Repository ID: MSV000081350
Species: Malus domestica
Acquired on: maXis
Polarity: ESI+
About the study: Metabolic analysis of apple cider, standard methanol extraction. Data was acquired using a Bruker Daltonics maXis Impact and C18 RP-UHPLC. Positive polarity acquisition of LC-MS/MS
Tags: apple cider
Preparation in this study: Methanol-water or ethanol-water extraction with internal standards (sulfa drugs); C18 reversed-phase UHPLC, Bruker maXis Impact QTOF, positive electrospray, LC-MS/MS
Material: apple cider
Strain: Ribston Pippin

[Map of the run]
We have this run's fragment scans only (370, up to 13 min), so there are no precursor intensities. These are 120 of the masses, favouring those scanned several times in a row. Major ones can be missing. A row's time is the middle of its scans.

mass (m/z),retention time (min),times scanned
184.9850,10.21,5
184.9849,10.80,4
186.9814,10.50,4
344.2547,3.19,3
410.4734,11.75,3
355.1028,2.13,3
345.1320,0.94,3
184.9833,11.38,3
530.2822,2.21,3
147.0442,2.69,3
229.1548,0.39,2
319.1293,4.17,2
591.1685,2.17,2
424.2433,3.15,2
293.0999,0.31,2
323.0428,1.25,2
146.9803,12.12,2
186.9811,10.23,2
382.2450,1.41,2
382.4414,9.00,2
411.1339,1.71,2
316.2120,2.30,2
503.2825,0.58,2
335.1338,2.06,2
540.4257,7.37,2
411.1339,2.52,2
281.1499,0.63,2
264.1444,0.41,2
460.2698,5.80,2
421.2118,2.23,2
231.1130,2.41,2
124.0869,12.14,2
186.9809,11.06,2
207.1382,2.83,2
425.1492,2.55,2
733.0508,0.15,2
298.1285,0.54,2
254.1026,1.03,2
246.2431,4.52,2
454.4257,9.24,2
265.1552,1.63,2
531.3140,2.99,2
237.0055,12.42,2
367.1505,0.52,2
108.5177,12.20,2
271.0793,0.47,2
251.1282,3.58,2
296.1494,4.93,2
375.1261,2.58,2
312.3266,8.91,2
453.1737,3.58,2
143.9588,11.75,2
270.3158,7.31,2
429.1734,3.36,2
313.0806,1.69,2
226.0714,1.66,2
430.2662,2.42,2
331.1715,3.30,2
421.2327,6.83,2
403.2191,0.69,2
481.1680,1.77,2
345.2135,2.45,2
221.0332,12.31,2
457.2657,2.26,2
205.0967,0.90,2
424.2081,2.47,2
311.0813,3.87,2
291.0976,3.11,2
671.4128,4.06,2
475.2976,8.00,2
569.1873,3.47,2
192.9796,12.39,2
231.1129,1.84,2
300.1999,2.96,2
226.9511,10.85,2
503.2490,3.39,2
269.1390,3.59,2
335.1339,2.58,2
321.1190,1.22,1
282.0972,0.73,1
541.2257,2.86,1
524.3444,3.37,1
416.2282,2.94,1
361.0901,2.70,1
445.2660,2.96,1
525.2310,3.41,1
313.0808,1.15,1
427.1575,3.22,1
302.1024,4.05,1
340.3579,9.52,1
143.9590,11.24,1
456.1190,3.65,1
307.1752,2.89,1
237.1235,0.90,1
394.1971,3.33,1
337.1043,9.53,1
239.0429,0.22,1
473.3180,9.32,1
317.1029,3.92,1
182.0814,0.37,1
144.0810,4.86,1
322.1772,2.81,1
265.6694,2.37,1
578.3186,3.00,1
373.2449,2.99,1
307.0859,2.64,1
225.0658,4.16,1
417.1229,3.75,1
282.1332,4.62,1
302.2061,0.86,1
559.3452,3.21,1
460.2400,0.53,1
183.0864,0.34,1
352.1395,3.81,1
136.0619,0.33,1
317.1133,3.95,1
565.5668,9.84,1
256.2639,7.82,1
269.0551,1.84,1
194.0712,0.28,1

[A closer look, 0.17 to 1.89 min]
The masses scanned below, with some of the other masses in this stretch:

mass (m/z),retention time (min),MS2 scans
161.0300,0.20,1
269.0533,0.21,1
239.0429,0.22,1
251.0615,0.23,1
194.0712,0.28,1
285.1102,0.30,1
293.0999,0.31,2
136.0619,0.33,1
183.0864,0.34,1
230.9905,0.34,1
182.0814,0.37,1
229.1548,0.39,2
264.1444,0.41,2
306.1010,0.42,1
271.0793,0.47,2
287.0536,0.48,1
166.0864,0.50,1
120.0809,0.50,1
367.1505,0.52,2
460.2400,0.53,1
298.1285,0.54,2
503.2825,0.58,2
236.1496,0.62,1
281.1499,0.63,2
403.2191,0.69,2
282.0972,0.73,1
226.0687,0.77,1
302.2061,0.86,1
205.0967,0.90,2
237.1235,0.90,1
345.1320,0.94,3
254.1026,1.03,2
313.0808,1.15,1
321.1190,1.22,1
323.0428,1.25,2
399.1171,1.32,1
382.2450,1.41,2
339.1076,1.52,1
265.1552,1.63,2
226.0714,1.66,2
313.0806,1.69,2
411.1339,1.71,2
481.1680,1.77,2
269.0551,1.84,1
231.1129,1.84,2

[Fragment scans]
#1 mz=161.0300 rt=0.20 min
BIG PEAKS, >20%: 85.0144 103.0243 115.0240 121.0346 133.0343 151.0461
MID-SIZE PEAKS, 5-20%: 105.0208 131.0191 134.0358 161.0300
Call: Reads as magnesium adduct ion (MgC4H9O5+). Confidence 0.82.

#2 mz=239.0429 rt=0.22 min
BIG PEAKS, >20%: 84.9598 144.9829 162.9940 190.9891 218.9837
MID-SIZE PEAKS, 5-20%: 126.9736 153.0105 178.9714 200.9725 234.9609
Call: Reads as inorganic or metal-containing ion. Confidence 0.80.

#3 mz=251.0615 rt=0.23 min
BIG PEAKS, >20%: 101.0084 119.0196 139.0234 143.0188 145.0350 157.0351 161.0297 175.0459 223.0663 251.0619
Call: Mass differences fit CO to 223.0663, C5H8O4 to 119.0196.

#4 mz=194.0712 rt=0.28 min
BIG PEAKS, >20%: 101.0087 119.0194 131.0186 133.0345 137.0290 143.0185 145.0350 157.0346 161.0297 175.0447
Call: No annotation.

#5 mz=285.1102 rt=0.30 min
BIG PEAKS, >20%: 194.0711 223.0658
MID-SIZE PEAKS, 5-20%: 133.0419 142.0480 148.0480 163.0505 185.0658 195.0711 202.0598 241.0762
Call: Tentative formulas, best first: C10H22O7P+, score 0.10.

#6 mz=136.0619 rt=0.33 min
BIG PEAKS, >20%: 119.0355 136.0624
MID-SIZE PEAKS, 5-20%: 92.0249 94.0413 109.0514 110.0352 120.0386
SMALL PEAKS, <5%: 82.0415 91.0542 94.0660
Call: Adenine, C5H5N5, [M+H]+, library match (level 2). SMILES Nc1ncnc2[nH]cnc12.
Peaks:
m/z 136.0624 C5H6N5+ (precursor)
m/z 119.0355 C5H3N4+ loss of NH3
m/z 109.0514 C4H5N4+ loss of HCN
m/z 92.0249 C4H2N3+ loss of CH4N2

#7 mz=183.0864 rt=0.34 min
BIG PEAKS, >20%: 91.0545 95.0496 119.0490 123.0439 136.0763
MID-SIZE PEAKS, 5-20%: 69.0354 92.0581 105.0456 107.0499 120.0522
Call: Ion formula C6H15O6+; adduct and structure open. Much of the strong signal is not assigned to this ion.

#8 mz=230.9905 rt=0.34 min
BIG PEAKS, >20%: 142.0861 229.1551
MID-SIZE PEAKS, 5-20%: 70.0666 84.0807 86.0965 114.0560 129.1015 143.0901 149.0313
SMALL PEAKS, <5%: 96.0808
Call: No annotation.

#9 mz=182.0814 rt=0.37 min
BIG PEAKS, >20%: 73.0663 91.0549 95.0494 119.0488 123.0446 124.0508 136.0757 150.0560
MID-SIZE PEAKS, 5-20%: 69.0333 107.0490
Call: Ion formula C9H12NO3+; adduct and structure open. Confidence 1.00.
Peaks:
m/z 150.0560 C8H8NO2+ loss of CH4O
m/z 136.0757 C8H10NO+ loss of CH2O2
m/z 123.0446 C7H7O2+ loss of C2H5NO
m/z 119.0488 C8H7O+ loss of CH5NO2
m/z 107.0490 C7H7O+ loss of C2H5NO2
m/z 95.0494 C6H7O+ loss of C3H5NO2
m/z 91.0549 C7H7+ loss of C2H5NO3
m/z 69.0333 C4H5O+
Candidates for C9H11NO3 [M+H]+, with the chance of each:
Tyrosine, NC(Cc1ccc(O)cc1)C(=O)O 0.12
3-Hydroxyphenylalanine, NC(Cc1cccc(O)c1)C(=O)O 0.05
o-Tyrosine, NC(Cc1ccccc1O)C(=O)O 0.04
something else 0.79

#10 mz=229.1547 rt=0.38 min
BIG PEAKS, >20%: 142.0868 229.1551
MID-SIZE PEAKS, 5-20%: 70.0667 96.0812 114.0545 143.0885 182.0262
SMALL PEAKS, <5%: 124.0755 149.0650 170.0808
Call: Tentatively Tmap, CC(C(=O)N1CCCC1C(=O)[O-])[N+](C)(C)C (C11H21N2O3, [M]+). This scan alone may not settle the call. Confidence 0.60.
Peaks:
m/z 229.1551 C11H21N2O3+ (precursor)
m/z 170.0808 C8H12NO3+ loss of C3H9N
m/z 142.0868 C7H12NO2+ loss of C4H9NO
m/z 124.0755 C7H10NO+
m/z 114.0545 C5H8NO2+
m/z 96.0812 C6H10N+
Candidates for C11H20N2O3 [M]+, with the chance of each:
Tmap, CC(C(=O)N1CCCC1C(=O)[O-])[N+](C)(C)C 0.60
something else 0.40

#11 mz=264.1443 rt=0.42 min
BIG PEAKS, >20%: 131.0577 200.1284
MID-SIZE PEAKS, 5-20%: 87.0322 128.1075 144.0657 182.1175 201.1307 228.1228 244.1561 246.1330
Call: Ion C11H22NO6+, likely [M+H]+ of C11H21NO6; structure open. Confidence 0.97.
Peaks:
m/z 246.1330 C11H20NO5+ loss of H2O
m/z 228.1228 C11H18NO4+ loss of 2 H2O
m/z 200.1284 C10H18NO3+ loss of CH2O2 + H2O
m/z 182.1175 C10H16NO2+
m/z 144.0657 C6H10NO3+
m/z 128.1075 C7H14NO+
Candidates for C11H21NO6 [M+H]+, with the chance of each:
CC(C)CC(NCC(=O)C(O)C(O)CO)C(=O)O 0.19
CC(C)CC(NCC1(O)OCC(O)C1O)C(=O)O (in silico) 0.16
something else 0.65

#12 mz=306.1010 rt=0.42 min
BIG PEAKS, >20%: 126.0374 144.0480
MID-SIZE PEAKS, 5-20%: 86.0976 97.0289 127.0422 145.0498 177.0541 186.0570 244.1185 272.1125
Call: Ion C12H20NO6S+, likely [M+H]+ of C12H19NO6S; structure open. Confidence 0.91.
Peaks:
m/z 272.1125 C12H18NO6+ loss of H2S
m/z 244.1185 C11H18NO5+ loss of CH2OS
m/z 177.0541 C10H9O3+
m/z 144.0480 C6H10NOS+
m/z 126.0374 C6H8NS+
m/z 97.0289 C5H5O2+
Candidates for C12H19NO6S [M+H]+, with the chance of each:
Cc1ncsc1CCOC1OC(CO)C(O)C(O)C1O (in silico) 0.20
something else 0.80

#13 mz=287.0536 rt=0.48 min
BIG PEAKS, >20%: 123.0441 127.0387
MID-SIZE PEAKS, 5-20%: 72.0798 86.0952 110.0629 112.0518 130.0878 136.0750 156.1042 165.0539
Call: Low-mass fragments fit 127.0387 C6H7O3+, 123.0441 C7H7O2+.

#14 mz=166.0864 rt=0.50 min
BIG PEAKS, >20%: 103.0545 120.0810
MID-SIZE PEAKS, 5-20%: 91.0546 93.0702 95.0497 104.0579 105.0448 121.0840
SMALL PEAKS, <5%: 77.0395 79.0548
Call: Neutral formula C9H11NO2 ([M+H]+); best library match Phenylalanine, SMILES NC(Cc1ccccc1)C(=O)O.
Peaks:
m/z 120.0810 C8H10N+ phenylalanine immonium
m/z 103.0545 C8H7+ loss of CH5NO2
m/z 95.0497 C6H7O+ loss of C3H5NO
m/z 93.0702 C7H9+ (*Cc1ccccc1)
m/z 91.0546 C7H7+ benzyl/tropylium
m/z 79.0548 C6H7+ (*c1ccccc1)

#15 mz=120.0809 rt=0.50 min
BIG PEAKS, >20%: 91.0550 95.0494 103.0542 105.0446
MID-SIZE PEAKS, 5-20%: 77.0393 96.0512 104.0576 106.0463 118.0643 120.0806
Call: Ion formula C8H10N+; adduct and structure open. May be an in-source fragment. Confidence 0.92.
Peaks:
m/z 120.0806 C8H10N+ (precursor)
m/z 103.0542 C8H7+ loss of NH3
m/z 91.0550 C7H7+ loss of CH3N
m/z 77.0393 C6H5+ loss of C2H5N

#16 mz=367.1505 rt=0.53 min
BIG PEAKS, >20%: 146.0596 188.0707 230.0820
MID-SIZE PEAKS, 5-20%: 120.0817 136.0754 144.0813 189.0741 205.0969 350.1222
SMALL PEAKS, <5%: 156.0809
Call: Ion C17H23N2O7+, likely [M+H]+ of C17H22N2O7; structure open. Confidence 0.97.
Peaks:
m/z 230.0820 C13H12NO3+
m/z 205.0969 C11H13N2O2+
m/z 188.0707 C11H10NO2+
m/z 156.0809 C11H10N+
m/z 146.0596 C9H8NO+
m/z 144.0813 C10H10N+
m/z 136.0754 C8H10NO+
m/z 120.0817 C8H10N+
Candidates for C17H22N2O7 [M+H]+, with the chance of each:
Tryptophan 2-C-mannoside, NC(Cc1c(C2OC(CO)C(O)C(O)C2O)[nH]c2ccccc12)C(=O)O 0.29
1-beta-D-Glucopyranosyl-L-tryptophan, NC(Cc1cn(C2OC(CO)C(O)C(O)C2O)c2ccccc12)C(=O)O 0.09
NC(Cc1c[nH]c2ccccc12)C(=O)OC1C(O)OC(CO)C(O)C1O 0.04
something else 0.58

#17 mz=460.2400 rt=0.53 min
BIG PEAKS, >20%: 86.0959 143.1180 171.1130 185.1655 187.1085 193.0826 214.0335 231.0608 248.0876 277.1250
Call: Ion formula probably C19H34N5O8+. Confidence 0.70.
Peaks:
m/z 248.0876 C8H14N3O6+
m/z 231.0608 C8H11N2O6+
m/z 214.0335 C6H6N4O5+•
m/z 193.0826 C6H13N2O5+
m/z 187.1085 C8H15N2O3+
m/z 185.1655 C10H21N2O+
m/z 171.1130 C8H15N2O2+
m/z 143.1180 C7H15N2O+
m/z 86.0959 C5H12N+

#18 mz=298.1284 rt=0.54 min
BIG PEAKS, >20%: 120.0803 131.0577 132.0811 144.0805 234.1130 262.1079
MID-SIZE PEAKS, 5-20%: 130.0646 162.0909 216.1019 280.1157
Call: Ion C14H20NO6+, likely [M+H]+ of C14H19NO6; structure open. Confidence 0.98.
Peaks:
m/z 262.1079 C14H16NO4+ loss of 2 H2O
m/z 234.1130 C13H16NO3+ loss of CH2O2 + H2O
m/z 216.1019 C13H14NO2+
m/z 162.0909 C10H12NO+
m/z 144.0805 C10H10N+
m/z 132.0811 C9H10N+
m/z 130.0646 C9H8N+
m/z 120.0803 C8H10N+
Candidates for C14H19NO6 [M+H]+, with the chance of each:
O=C(O)C(Cc1ccccc1)NCC1(O)OCC(O)C1O 0.28
O=CC(NC(Cc1ccccc1)C(=O)O)C(O)C(O)CO (in silico) 0.05
O=C(O)C(Cc1ccccc1)N=CC(O)C(O)C(O)CO (in silico) 0.03
something else 0.64

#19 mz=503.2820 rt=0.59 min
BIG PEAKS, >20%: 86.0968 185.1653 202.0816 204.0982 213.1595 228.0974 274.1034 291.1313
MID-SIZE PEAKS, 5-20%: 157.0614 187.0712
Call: Ion C21H39N6O8+, likely [M+H]+ of C21H38N6O8; structure open. Confidence 0.92.
Peaks:
m/z 274.1034 C10H16N3O6+
m/z 228.0974 C9H14N3O4+
m/z 213.1595 C11H21N2O2+
m/z 204.0982 C7H14N3O4+
m/z 202.0816 C7H12N3O4+
m/z 187.0712 C7H11N2O4+
m/z 185.1653 C10H21N2O+
m/z 157.0614 C6H9N2O3+
m/z 86.0968 C5H12N+

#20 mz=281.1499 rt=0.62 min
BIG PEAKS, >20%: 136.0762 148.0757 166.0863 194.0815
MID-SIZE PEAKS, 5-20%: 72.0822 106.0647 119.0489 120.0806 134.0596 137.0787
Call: Ion C14H21N2O4+, likely [M+H]+ of C14H20N2O4; structure open. Confidence 0.89. Class: Carboxylic acids and derivatives.
Peaks:
m/z 194.0815 C10H12NO3+ loss of C4H9NO
m/z 166.0863 C9H12NO2+
m/z 148.0757 C9H10NO+
m/z 136.0762 C8H10NO+
m/z 134.0596 C8H8NO+
m/z 120.0806 C8H10N+
m/z 119.0489 C8H7O+
m/z 106.0647 C7H8N+
Candidates for C14H20N2O4 [M+H]+, with the chance of each:
2-(5-aminopentanoylamino)-3-(4-hydroxyphenyl)propanoic acid, NCCCCC(=O)NC(Cc1ccc(O)cc1)C(=O)O 0.21
Val-Tyr, CC(C)C(N)C(=O)NC(Cc1ccc(O)cc1)C(=O)O 0.05
Tyrosyl-Valine, CC(C)C(NC(=O)C(N)Cc1ccc(O)cc1)C(=O)O 0.03
something else 0.71

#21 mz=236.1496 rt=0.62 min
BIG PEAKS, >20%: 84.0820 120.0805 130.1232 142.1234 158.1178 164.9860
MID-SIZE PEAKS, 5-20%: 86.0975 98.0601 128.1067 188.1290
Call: Ion formula probably C10H22NO5+. Confidence 0.88.
Peaks:
m/z 188.1290 C9H18NO3+ loss of CH4O2
m/z 158.1178 C8H16NO2+ loss of C2H6O3
m/z 142.1234 C8H16NO+ loss of C2H6O4
m/z 130.1232 C7H16NO+
m/z 128.1067 C7H14NO+
m/z 120.0805 C8H10N+
m/z 98.0601 C5H8NO+
m/z 86.0975 C5H12N+
Candidates for C10H21NO5 [M+H]+, with the chance of each:
CC(CN1COC(C)C1)OCOCOCO 0.15
something else 0.85

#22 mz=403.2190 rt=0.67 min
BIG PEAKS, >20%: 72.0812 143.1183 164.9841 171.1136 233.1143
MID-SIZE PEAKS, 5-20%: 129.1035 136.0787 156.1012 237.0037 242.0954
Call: Ion C17H31N4O7+, likely [M+H]+ of C17H30N4O7; structure open. Confidence 0.96.
Peaks:
m/z 233.1143 C9H17N2O5+
m/z 171.1136 C8H15N2O2+
m/z 156.1012 C8H14NO2+
m/z 143.1183 C7H15N2O+
m/z 72.0812 C4H10N+

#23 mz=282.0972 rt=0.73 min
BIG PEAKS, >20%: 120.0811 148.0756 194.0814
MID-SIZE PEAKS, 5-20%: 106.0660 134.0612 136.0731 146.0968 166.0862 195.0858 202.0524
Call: Ion formula probably C13H16NO6+. Confidence 0.57.
Peaks:
m/z 194.0814 C10H12NO3+ loss of C3H4O3
m/z 166.0862 C9H12NO2+
m/z 148.0756 C9H10NO+
m/z 146.0968 C10H12N+
m/z 120.0811 C8H10N+
m/z 106.0660 C7H8N+

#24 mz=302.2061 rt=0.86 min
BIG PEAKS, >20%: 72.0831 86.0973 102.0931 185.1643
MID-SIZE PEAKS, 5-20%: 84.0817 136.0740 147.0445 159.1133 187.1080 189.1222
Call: Ion C14H28N3O4+, likely [M+H]+ of C14H27N3O4; structure open. Confidence 0.90.
Peaks:
m/z 187.1080 C8H15N2O3+
m/z 185.1643 C10H21N2O+
m/z 159.1133 C7H15N2O2+
m/z 147.0445 C9H7O2+
m/z 86.0973 C5H12N+
m/z 84.0817 C5H10N+

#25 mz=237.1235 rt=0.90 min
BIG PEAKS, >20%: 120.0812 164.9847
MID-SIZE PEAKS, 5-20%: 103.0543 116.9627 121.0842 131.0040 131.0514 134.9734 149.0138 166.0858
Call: Ion C12H17N2O3+, likely [M+H]+ of C12H16N2O3; structure open. This scan alone may not settle the call. Confidence 0.92.
Peaks:
m/z 166.0858 C9H12NO2+ loss of C3H5NO
m/z 120.0812 C8H10N+
m/z 103.0543 C8H7+
Candidates for C12H16N2O3 [M+H]+, with the chance of each:
2-(ethylcarbamoylamino)-3-phenylpropanoic acid, CCNC(=O)NC(Cc1ccccc1)C(=O)O 0.13
Ala-phe, CC(N)C(=O)NC(Cc1ccccc1)C(=O)O 0.10
beta-Ala-Phe, NCCC(=O)NC(Cc1ccccc1)C(=O)O 0.04
something else 0.73

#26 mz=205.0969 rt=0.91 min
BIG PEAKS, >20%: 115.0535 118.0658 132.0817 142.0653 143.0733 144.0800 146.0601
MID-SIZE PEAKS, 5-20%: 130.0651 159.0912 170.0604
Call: [M+H]+, C11H12N2O2, NC(Cc1c[nH]c2ccccc12)C(=O)O, Tryptophan [level 2]. Compound class: Organoheterocyclic compounds / Indoles and derivatives.
Peaks:
m/z 170.0604 C11H8NO+ loss of H2O + NH3
m/z 159.0912 C10H11N2+ tryptophan immonium
m/z 146.0601 C9H8NO+ loss of C2H5NO
m/z 144.0800 C10H10N+ loss of CH3NO2
m/z 143.0733 C10H9N+•
m/z 142.0653 C10H8N+ loss of CH5NO2
m/z 132.0817 C9H10N+ (*Cc1c[nH]c2ccccc12)
m/z 130.0651 C9H8N+ indolylmethyl (quinolinium)
m/z 118.0658 C8H8N+ (*c1c[nH]c2ccccc12)
m/z 115.0535 C9H7+ loss of C2H6N2O2

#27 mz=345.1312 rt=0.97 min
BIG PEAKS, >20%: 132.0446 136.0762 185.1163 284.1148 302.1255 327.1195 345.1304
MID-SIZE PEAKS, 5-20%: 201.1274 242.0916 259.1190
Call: Mass differences fit H2O to 327.1195, HNCO to 302.1255. Low-mass fragments fit 136.0762 C8H10NO+.

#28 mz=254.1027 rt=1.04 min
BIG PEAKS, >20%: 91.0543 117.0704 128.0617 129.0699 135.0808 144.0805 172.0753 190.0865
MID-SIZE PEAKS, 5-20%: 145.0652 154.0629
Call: Ion C12H16NO5+, likely [M+H]+ of C12H15NO5; structure open. Confidence 0.99.
Peaks:
m/z 190.0865 C11H12NO2+ loss of CH2O2 + H2O
m/z 172.0753 C11H10NO+
m/z 154.0629 C8H10O3+•
m/z 145.0652 C10H9O+
m/z 144.0805 C10H10N+
m/z 135.0808 C9H11O+
m/z 129.0699 C10H9+
m/z 128.0617 C10H8+•
m/z 117.0704 C9H9+
m/z 91.0543 C7H7+

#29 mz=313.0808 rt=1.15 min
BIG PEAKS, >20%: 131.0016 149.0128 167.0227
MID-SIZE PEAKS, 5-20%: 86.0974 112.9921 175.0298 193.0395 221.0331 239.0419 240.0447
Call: Reads as metal adduct ion. Confidence 0.83.

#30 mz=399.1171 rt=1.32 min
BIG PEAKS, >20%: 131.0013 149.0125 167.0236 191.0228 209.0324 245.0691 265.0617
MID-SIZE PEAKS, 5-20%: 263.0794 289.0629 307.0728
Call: Reads as metal adduct ion. Confidence 0.59.

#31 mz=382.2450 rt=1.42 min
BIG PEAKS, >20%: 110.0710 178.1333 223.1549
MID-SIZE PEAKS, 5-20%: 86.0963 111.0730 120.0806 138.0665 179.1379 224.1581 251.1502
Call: Ion C18H32N5O4+, likely [M+H]+ of C18H31N5O4; structure open. Confidence 0.97. Class: Polypeptides.
Peaks:
m/z 251.1502 C12H19N4O2+
m/z 223.1549 C11H19N4O+
m/z 178.1333 C10H16N3+
m/z 138.0665 C6H8N3O+
m/z 120.0806 C8H10N+
m/z 110.0710 C5H8N3+
m/z 86.0963 C5H12N+
Candidates for C18H31N5O4 [M+H]+, with the chance of each:
CC(C)CC(NC(=O)C(CC(C)C)NC(=O)C(N)Cc1cnc[nH]1)C(=O)O 0.16
CCC(C)C(NC(=O)C(CC(C)C)NC(=O)C(N)Cc1cnc[nH]1)C(=O)O 0.08
CCC(C)C(NC(=O)C(NC(=O)C(N)Cc1cnc[nH]1)C(C)CC)C(=O)O 0.08
CCC(C)C(NC(=O)C(N)Cc1cnc[nH]1)C(=O)NC(CC(C)C)C(=O)O 0.06
something else 0.62

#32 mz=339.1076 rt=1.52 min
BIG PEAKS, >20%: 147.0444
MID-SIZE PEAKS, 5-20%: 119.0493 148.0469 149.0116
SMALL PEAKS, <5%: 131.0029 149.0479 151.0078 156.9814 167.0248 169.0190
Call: Ion C16H19O8+, likely [M+H]+ of C16H18O8; structure open. This scan alone may not settle the call. Confidence 0.78.
Peaks:
m/z 147.0444 C9H7O2+
m/z 119.0493 C8H7O+

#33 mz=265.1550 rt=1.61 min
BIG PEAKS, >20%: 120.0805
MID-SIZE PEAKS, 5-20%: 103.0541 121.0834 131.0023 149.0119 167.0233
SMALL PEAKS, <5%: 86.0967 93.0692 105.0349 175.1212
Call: Ion C14H21N2O3+, likely [M+H]+ of C14H20N2O3; structure open. Confidence 0.99. Class: Carboxylic acids and derivatives.
Peaks:
m/z 120.0805 C8H10N+
m/z 103.0541 C8H7+
m/z 86.0967 C5H12N+

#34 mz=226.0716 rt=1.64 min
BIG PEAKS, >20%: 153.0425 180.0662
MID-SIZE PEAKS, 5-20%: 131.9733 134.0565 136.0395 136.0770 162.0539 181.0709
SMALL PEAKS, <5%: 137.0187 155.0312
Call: Mass differences fit CH2O2 to 180.0662. Tentative formulas, best first: C10H12NO5+, score 0.92. The first would be C10H11NO5 as [M+H]+. If C10H12NO5+: fragment formulas: 180.0662 C9H10NO3+, 136.0395 C7H6NO2+.

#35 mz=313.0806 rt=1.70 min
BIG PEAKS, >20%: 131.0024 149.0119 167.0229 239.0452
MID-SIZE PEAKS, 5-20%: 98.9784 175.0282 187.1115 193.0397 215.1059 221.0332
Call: Reads as metal adduct ion. Confidence 0.83.

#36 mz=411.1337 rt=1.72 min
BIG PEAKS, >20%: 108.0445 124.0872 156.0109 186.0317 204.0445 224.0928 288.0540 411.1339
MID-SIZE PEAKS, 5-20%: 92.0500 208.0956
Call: Ion C17H23N4O6S+, likely [M+H]+ of C17H22N4O6S; structure open. Confidence 0.93.
Peaks:
m/z 411.1339 C17H23N4O6S+ (precursor)
m/z 288.0540 C11H14NO6S+
m/z 224.0928 C11H14NO4+
m/z 208.0956 C9H12N4O2+•
m/z 156.0109 C6H6NO2S+
m/z 124.0872 C6H10N3+
m/z 108.0445 C6H6NO+
m/z 92.0500 C6H6N+
Candidates for C17H22N4O6S [M+H]+, with the chance of each:
Cc1cc(C)nc(NS(=O)(=O)c2ccc(NC3OCC(O)C(O)C3O)cc2)n1 (in silico) 0.16
Cc1cc(C)nc(NS(=O)(=O)c2ccc(NC3OC(CO)C(O)C3O)cc2)n1 (in silico) 0.04
something else 0.80

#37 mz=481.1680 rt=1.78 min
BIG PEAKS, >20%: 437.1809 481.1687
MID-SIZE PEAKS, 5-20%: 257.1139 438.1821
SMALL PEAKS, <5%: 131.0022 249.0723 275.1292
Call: Ion C21H30NaO11+, likely [M+Na]+ of C21H30O11; structure open.

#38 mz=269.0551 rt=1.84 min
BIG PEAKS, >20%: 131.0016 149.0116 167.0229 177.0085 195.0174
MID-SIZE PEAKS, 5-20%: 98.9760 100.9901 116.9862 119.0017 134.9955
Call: Reads as metal adduct ion. Confidence 0.70.

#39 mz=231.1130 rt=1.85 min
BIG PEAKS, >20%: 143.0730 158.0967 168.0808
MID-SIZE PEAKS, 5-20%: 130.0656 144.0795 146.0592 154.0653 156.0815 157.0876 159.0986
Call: Level 2: Tetrahydroharman-3-carboxylic acid | C13H14N2O2 | [M+H]+ | CC1NC(C(=O)O)Cc2c1[nH]c1ccccc21 Isomers are not excluded.
Peaks:
m/z 168.0808 C12H10N+ loss of CH5NO2
m/z 158.0967 C11H12N+ loss of C2H3NO2
m/z 156.0815 C11H10N+ loss of C2H5NO2
m/z 154.0653 C11H8N+ loss of C2H7NO2
m/z 146.0592 C9H8NO+ loss of C4H7NO
m/z 143.0730 C10H9N+•
m/z 130.0656 C9H8N+ indolylmethyl (quinolinium)

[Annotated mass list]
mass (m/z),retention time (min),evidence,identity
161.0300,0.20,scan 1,probably a magnesium adduct ion
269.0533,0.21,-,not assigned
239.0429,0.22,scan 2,probably an inorganic or metal-containing ion
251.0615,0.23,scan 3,not assigned
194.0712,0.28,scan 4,not assigned
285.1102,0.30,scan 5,not assigned
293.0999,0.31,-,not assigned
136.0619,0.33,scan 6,"putatively Adenine, C5H5N5 [M+H]+"
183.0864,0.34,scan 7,probably C6H15O6+ (the spectrum may be mixed)
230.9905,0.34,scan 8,not assigned
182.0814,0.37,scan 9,C9H12NO3+
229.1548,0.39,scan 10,"tentatively Tmap, C11H21N2O3 [M]+"
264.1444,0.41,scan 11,probably C11H21NO6 [M+H]+
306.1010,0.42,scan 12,probably C12H19NO6S [M+H]+
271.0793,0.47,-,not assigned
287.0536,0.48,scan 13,not assigned
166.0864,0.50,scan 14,"putatively Phenylalanine, C9H11NO2 [M+H]+"
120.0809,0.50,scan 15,probably C8H10N+
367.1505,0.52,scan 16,probably C17H22N2O7 [M+H]+
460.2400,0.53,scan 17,tentatively C19H34N5O8+
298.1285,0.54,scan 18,probably C14H19NO6 [M+H]+
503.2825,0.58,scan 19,probably C21H38N6O8 [M+H]+
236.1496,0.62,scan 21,tentatively C10H22NO5+
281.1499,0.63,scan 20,probably C14H20N2O4 [M+H]+
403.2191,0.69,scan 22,probably C17H30N4O7 [M+H]+
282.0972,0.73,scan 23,tentatively C13H16NO6+
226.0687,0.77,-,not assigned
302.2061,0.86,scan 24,probably C14H27N3O4 [M+H]+
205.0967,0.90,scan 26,"putatively Tryptophan, C11H12N2O2 [M+H]+"
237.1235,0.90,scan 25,probably C12H16N2O3 [M+H]+
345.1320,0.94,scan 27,not assigned
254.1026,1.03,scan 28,probably C12H15NO5 [M+H]+
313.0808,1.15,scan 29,probably a metal adduct ion
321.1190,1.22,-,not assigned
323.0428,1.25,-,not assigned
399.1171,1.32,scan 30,probably a metal adduct ion
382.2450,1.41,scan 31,probably C18H31N5O4 [M+H]+
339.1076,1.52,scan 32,probably C16H18O8 [M+H]+
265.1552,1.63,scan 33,probably C14H20N2O3 [M+H]+
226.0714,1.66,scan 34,not assigned
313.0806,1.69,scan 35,probably a metal adduct ion
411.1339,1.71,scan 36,probably C17H22N4O6S [M+H]+
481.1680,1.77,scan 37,probably C21H30O11 [M+Na]+
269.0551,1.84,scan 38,probably a metal adduct ion
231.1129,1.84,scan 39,"putatively Tetrahydroharman-3-carboxylic acid, C13H14N2O2 [M+H]+"